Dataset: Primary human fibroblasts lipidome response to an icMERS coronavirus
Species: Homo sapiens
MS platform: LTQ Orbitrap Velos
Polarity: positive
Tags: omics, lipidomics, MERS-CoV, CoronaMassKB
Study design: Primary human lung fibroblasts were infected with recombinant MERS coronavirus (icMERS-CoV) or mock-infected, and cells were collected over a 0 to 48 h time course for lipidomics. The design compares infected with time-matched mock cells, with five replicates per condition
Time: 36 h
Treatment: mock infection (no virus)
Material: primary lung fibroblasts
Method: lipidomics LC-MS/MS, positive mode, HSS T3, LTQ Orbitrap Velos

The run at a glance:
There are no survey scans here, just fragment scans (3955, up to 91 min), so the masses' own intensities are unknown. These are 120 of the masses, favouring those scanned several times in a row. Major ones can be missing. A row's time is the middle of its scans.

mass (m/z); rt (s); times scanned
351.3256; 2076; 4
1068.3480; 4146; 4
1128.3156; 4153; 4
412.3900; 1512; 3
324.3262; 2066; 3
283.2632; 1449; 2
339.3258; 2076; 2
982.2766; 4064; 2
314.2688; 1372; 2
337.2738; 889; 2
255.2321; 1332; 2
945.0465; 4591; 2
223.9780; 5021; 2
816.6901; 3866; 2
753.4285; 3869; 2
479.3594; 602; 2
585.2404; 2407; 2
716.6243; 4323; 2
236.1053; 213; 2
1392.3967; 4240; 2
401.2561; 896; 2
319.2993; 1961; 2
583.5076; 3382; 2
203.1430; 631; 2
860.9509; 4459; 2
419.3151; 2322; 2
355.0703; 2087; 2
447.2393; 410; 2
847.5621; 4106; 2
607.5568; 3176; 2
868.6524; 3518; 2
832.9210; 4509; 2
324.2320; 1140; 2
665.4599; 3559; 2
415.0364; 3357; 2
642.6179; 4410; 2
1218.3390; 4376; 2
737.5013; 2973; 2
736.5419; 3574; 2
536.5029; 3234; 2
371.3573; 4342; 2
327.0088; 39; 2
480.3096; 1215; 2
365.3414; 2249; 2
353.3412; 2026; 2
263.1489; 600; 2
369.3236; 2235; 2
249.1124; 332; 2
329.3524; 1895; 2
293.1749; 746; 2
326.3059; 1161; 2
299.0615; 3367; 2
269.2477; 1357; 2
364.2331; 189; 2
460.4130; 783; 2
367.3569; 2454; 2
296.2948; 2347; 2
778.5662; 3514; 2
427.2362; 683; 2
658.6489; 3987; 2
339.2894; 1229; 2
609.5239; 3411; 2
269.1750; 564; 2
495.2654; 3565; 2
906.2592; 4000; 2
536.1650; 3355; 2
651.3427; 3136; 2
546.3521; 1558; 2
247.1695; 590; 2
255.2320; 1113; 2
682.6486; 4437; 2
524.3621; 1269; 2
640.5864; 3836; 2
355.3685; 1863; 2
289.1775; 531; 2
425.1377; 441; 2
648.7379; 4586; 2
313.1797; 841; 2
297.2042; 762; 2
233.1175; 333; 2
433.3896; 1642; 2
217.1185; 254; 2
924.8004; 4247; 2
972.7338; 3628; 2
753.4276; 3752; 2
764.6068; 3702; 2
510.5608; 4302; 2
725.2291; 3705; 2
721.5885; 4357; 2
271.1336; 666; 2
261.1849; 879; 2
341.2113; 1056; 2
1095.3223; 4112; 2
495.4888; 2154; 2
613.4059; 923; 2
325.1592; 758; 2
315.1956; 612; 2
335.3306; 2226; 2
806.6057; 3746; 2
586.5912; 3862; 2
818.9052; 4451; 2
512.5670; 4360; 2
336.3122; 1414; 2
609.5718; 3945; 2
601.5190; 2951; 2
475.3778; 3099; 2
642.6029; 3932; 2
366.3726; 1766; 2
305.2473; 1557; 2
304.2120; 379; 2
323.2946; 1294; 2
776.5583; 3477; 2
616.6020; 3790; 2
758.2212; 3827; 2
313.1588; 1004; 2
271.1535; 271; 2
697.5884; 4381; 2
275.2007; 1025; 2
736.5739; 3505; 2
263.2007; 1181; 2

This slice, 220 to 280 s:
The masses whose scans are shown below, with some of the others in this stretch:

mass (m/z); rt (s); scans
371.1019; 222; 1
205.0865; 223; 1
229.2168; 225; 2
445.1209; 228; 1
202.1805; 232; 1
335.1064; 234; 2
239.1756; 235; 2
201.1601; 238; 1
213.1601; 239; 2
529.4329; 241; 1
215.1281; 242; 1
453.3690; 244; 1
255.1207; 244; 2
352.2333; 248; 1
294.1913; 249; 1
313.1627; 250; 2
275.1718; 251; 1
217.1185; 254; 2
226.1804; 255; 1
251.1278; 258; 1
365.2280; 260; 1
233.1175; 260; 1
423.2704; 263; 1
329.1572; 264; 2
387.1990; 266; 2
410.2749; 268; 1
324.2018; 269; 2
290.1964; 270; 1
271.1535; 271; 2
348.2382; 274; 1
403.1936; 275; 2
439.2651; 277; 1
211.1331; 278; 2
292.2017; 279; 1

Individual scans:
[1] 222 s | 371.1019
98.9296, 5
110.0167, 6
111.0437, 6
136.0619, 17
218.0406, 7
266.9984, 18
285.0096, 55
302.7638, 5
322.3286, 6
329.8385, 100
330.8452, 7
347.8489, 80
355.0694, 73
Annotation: Reads as siloxane background ion.

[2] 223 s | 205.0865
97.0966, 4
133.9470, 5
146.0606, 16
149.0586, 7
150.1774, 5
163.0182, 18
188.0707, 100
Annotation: Probably not a sample metabolite as such: calcium adduct ion, CaC7H16N3Na+.

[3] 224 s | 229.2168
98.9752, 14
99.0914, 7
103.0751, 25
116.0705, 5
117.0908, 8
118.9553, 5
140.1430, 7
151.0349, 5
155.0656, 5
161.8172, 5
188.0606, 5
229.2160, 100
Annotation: By mass alone: 117.0908 C6H13O2+, 103.0751 C5H11O2+.

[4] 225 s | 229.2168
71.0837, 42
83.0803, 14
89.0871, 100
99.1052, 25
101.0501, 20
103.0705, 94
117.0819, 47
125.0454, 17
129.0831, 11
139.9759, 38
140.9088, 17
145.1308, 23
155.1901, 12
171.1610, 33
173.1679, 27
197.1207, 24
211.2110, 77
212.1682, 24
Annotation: Unknown.

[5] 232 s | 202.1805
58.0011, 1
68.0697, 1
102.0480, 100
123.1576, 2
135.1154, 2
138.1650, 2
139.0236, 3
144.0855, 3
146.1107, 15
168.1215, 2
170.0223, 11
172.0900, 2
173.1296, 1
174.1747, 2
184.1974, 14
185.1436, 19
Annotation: Best ion formula, uncertain: C11H24NO2+. Much of the strong signal is not assigned to this ion.

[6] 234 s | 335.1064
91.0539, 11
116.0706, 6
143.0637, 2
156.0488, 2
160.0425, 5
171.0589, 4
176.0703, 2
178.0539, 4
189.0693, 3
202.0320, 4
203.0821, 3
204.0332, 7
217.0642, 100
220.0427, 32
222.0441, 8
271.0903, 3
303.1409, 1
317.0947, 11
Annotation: Putatively Penicillin G (C16H18N2O4S, [M+H]+): CC1(C)SC2C(N=C(O)Cc3ccccc3)C(=O)N2C1C(=O)O.
Peak formulas, by exact mass:
317.0947 C16H17N2O3S+
271.0903 C15H15N2OS+
220.0427 C11H10NO2S+
217.0642 C8H13N2O3S+
203.0821 C11H11N2O2+
176.0703 C10H10NO2+
171.0589 C7H11N2OS+
160.0425 C6H10NO2S+
143.0637 C6H11N2S+
116.0706 C5H10NO2+
91.0539 C7H7+ benzyl/tropylium

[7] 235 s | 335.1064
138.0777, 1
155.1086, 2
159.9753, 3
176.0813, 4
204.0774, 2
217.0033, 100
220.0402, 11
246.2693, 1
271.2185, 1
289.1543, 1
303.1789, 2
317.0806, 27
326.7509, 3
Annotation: The ion is C16H19N2O4S+. A better scan would help confirm this. Much of the strong signal is not assigned to this ion.

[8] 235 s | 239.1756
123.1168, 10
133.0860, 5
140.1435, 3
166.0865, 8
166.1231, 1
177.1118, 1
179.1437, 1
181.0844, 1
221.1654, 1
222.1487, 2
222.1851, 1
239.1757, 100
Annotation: Best ion formula, uncertain: C13H23N2O2+.
Candidates for C13H22N2O2 [M+H]+, with the chance of each:
1-(2,2,6,6-tetramethylpiperidin-4-yl)pyrrolidine-2,5-dione, CC1(C)CC(N2C(=O)CCC2=O)CC(C)(C)N1: 18%
1-(2,2,6,6-tetramethylpiperidin-4-yl)pyrrolidine-2,4-dione, CC1(C)CC(N2CC(=O)CC2=O)CC(C)(C)N1: 4%
other: 78%
Peak formulas, by exact mass:
239.1757 C13H23N2O2+ precursor
222.1487 C13H20NO2+
221.1654 C13H21N2O+
179.1437 C12H19O+
166.1231 C10H16NO+
166.0865 C9H12NO2+
140.1435 C9H18N+
123.1168 C9H15+

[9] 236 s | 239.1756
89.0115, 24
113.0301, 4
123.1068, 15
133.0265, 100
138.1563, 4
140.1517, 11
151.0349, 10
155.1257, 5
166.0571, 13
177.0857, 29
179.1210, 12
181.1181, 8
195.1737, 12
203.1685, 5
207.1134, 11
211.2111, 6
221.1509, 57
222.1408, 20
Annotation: Best ion formula, uncertain: C13H23N2O2+. A better scan would help confirm this. Much of the strong signal is not assigned to this ion.

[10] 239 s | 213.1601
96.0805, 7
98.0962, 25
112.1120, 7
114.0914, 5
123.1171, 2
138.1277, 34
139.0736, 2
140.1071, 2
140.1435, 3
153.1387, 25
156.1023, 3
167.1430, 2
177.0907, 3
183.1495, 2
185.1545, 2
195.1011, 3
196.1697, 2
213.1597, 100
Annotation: Best ion formula, uncertain: C11H21N2O2+.
Peak formulas, by exact mass:
213.1597 C11H21N2O2+ precursor
183.1495 C10H19N2O+
156.1023 C8H14NO2+
153.1387 C9H17N2+
140.1435 C9H18N+
140.1071 C8H14NO+
138.1277 C9H16N+
123.1171 C9H15+
114.0914 C6H12NO+
112.1120 C7H14N+
98.0962 C6H12N+
96.0805 C6H10N+

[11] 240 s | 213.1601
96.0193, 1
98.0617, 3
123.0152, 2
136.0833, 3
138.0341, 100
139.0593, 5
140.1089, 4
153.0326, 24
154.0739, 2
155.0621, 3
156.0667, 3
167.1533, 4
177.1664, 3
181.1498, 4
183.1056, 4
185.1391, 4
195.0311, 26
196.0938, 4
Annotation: Best ion formula, uncertain: C11H21N2O2+. A better scan would help confirm this. Much of the strong signal is not assigned to this ion.

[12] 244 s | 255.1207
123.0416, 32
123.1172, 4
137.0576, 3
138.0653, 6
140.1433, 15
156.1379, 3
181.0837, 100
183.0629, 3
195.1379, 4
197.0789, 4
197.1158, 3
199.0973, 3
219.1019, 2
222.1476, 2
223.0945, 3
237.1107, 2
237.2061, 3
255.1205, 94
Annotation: Best ion formula, uncertain: C11H20NaO5+.
Peak formulas, by exact mass:
255.1205 C11H20NaO5+ precursor
181.0837 C8H14NaO3+
123.0416 C5H8NaO2+

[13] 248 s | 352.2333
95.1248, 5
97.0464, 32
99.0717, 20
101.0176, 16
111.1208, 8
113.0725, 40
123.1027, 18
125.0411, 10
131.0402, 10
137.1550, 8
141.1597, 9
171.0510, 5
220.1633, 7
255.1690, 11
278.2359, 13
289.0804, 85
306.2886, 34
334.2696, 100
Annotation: The ion is C16H34NO7+. A better scan would help confirm this. Much of the strong signal is not assigned to this ion.

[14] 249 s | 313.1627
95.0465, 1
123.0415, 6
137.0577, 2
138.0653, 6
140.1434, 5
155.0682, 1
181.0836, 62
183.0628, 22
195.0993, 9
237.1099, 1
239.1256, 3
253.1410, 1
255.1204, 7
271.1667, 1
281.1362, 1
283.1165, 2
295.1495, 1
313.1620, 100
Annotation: C14H26NaO6+; most likely C14H26O6 as [M+Na]+. No structure assigned.
Peak formulas, by exact mass:
313.1620 C14H26NaO6+ precursor
255.1204 C11H20NaO5+
239.1256 C11H20NaO4+
195.0993 C9H16NaO3+
183.0628 C7H12NaO4+
181.0836 C8H14NaO3+
123.0415 C5H8NaO2+

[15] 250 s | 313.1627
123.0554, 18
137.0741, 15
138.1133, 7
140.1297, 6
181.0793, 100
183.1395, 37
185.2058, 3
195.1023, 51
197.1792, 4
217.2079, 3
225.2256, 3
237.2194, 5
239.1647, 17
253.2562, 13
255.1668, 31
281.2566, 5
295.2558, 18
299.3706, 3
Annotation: Best ion formula, uncertain: C14H26NaO6+. A better scan would help confirm this. Much of the strong signal is not assigned to this ion.

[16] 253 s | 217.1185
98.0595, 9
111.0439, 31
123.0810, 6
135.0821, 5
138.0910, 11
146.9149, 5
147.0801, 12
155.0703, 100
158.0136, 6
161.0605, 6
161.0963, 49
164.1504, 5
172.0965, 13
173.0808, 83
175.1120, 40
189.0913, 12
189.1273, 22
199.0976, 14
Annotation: Precursor loses CH3NO to 172.0965. By mass alone: 155.0703 C8H11O3+, 111.0439 C6H7O2+.

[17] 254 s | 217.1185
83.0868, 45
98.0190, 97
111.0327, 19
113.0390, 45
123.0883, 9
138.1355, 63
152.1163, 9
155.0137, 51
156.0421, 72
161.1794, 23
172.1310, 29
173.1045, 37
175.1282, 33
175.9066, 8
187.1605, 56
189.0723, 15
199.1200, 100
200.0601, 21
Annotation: Best ion formula, uncertain: C9H17N2O4+. A better scan would help confirm this. Much of the strong signal is not assigned to this ion.

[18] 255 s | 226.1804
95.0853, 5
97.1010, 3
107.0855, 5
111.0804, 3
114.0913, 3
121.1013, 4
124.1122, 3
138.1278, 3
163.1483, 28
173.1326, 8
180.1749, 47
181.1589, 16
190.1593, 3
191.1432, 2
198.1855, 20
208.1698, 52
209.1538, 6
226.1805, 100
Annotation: The ion is C13H24NO2+.
Peak formulas, by exact mass:
226.1805 C13H24NO2+ precursor
209.1538 C13H21O2+
208.1698 C13H22NO+
198.1855 C12H24NO+
191.1432 C13H19O+
190.1593 C13H20N+
181.1589 C12H21O+
180.1749 C12H22N+
173.1326 C13H17+
163.1483 C12H19+
138.1278 C9H16N+
124.1122 C8H14N+
121.1013 C9H13+
114.0913 C6H12NO+
111.0804 C7H11O+
107.0855 C8H11+
97.1010 C7H13+
95.0853 C7H11+

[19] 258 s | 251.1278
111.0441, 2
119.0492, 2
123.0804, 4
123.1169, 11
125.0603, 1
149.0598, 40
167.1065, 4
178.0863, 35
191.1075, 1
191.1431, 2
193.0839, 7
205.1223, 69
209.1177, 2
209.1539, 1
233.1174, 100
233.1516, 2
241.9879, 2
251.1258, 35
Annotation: C14H19O4+; most likely C14H18O4 as [M+H]+. No structure assigned.
Peak formulas, by exact mass:
251.1258 C14H19O4+ precursor
233.1174 C14H17O3+
205.1223 C13H17O2+
149.0598 C9H9O2+
123.1169 C9H15+
123.0804 C8H11O+

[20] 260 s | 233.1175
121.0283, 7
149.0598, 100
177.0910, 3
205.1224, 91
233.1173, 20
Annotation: Elutes with scan 19, and together they fit one molecule, C14H18O4, as [M+H]+ there and [M+H-H2O]+ here. That would make the ion C14H17O3+.
Peak formulas, by exact mass:
233.1173 C14H17O3+ precursor
205.1224 C13H17O2+
149.0598 C9H9O2+
121.0283 C7H5O2+

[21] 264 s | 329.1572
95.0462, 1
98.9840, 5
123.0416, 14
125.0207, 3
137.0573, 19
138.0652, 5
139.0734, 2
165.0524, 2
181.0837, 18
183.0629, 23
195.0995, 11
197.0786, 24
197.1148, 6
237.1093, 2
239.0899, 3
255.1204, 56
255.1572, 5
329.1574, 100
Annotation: Precursor loses C5H8O4 to 197.1148. Formula candidates: C14H26NaO7+, score 0.19.

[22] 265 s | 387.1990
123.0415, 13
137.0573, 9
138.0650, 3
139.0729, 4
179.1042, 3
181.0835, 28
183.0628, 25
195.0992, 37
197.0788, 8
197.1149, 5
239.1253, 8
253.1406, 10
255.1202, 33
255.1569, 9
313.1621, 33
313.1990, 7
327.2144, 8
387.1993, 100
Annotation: C17H32NaO8+; most likely C17H32O8 as [M+Na]+. No structure assigned.
Peak formulas, by exact mass:
387.1993 C17H32NaO8+ precursor
313.1990 C15H30NaO5+
313.1621 C14H26NaO6+
255.1569 C12H24NaO4+
255.1202 C11H20NaO5+
253.1406 C12H22NaO4+
239.1253 C11H20NaO4+
197.1149 C9H18NaO3+
197.0788 C8H14NaO4+
195.0992 C9H16NaO3+
183.0628 C7H12NaO4+
181.0835 C8H14NaO3+
179.1042 C9H16NaO2+
139.0729 C6H12NaO2+
137.0573 C6H10NaO2+
123.0415 C5H8NaO2+

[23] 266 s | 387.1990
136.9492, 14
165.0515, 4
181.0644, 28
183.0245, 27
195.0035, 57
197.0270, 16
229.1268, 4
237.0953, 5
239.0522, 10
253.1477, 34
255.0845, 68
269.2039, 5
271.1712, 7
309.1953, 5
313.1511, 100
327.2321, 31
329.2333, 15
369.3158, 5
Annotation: Best ion formula, uncertain: C17H32NaO8+. A better scan would help confirm this. Much of the strong signal is not assigned to this ion.

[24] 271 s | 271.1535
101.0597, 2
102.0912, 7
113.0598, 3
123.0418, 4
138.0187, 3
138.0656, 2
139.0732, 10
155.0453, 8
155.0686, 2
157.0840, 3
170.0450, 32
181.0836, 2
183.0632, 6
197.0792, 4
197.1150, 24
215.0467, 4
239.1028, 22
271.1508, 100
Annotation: By mass alone: 138.0656 C6H8N3O+, 113.0598 C6H9O2+, 102.0912 C5H12NO+, 101.0597 C5H9O2+.

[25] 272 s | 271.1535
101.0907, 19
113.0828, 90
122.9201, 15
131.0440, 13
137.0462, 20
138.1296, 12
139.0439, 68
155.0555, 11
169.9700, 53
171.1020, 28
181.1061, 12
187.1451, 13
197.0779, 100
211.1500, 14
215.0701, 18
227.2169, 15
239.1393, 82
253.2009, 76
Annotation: By mass alone: 171.1020 C9H15O3+.

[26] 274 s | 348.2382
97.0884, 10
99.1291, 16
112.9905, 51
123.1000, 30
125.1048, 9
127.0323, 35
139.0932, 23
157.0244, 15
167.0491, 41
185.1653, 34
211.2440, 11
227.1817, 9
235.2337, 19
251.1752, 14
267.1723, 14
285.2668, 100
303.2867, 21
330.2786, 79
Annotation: Best ion formula, uncertain: C17H34NO6+. A better scan would help confirm this. Much of the strong signal is not assigned to this ion.

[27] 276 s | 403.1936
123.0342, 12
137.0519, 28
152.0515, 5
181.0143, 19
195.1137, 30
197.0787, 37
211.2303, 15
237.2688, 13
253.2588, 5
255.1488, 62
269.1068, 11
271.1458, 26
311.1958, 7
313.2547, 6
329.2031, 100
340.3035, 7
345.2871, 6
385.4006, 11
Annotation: Best ion formula, uncertain: C17H32NaO9+. A better scan would help confirm this. Much of the strong signal is not assigned to this ion.

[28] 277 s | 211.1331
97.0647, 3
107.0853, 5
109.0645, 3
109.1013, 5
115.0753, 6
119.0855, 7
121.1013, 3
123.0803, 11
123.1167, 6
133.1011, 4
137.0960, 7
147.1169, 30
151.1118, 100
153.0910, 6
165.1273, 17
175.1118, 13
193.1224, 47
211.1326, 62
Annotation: C12H19O3+; most likely C12H18O3 as [M+H]+. No structure assigned.
Peak formulas, by exact mass:
211.1326 C12H19O3+ precursor
193.1224 C12H17O2+
175.1118 C12H15O+
165.1273 C11H17O+
153.0910 C9H13O2+
151.1118 C10H15O+
147.1169 C11H15+
137.0960 C9H13O+
133.1011 C10H13+
123.1167 C9H15+
123.0803 C8H11O+
119.0855 C9H11+
115.0753 C6H11O2+
109.1013 C8H13+
107.0853 C8H11+

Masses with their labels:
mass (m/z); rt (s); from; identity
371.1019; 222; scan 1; probably a siloxane background ion
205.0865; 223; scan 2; probably a calcium adduct ion
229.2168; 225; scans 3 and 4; unlabelled
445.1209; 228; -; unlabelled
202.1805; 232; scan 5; tentatively C11H24NO2+ (the spectrum may be mixed)
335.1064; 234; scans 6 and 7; putatively Penicillin G, C16H18N2O4S [M+H]+
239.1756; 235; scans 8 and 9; tentatively C13H23N2O2+
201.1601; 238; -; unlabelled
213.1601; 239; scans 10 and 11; tentatively C11H21N2O2+
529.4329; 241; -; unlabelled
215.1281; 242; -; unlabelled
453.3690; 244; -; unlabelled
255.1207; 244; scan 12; tentatively C11H20NaO5+
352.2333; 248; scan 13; probably C16H34NO7+ (the spectrum may be mixed)
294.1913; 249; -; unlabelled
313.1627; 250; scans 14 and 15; probably C14H26O6 [M+Na]+
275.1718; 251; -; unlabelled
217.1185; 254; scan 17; tentatively C9H17N2O4+ (the spectrum may be mixed)
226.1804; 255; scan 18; C13H24NO2+
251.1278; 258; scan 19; probably C14H18O4 [M+H]+
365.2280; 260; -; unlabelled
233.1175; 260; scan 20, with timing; probably [M+H-H2O]+ of the molecule that gives 251.1278 (C14H18O4)
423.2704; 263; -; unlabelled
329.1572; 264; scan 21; unlabelled
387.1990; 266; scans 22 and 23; probably C17H32O8 [M+Na]+
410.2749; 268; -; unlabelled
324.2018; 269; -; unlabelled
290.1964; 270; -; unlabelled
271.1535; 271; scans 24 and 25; unlabelled
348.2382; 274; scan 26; tentatively C17H34NO6+ (the spectrum may be mixed)
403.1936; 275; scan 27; tentatively C17H32NaO9+ (the spectrum may be mixed)
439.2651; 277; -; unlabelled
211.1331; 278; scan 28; probably C12H18O3 [M+H]+
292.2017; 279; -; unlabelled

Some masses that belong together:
- At 258 s, 2 masses probably come from one molecule, C14H18O4: 251.1278 [M+H]+ and 233.1175 [M+H-H2O]+.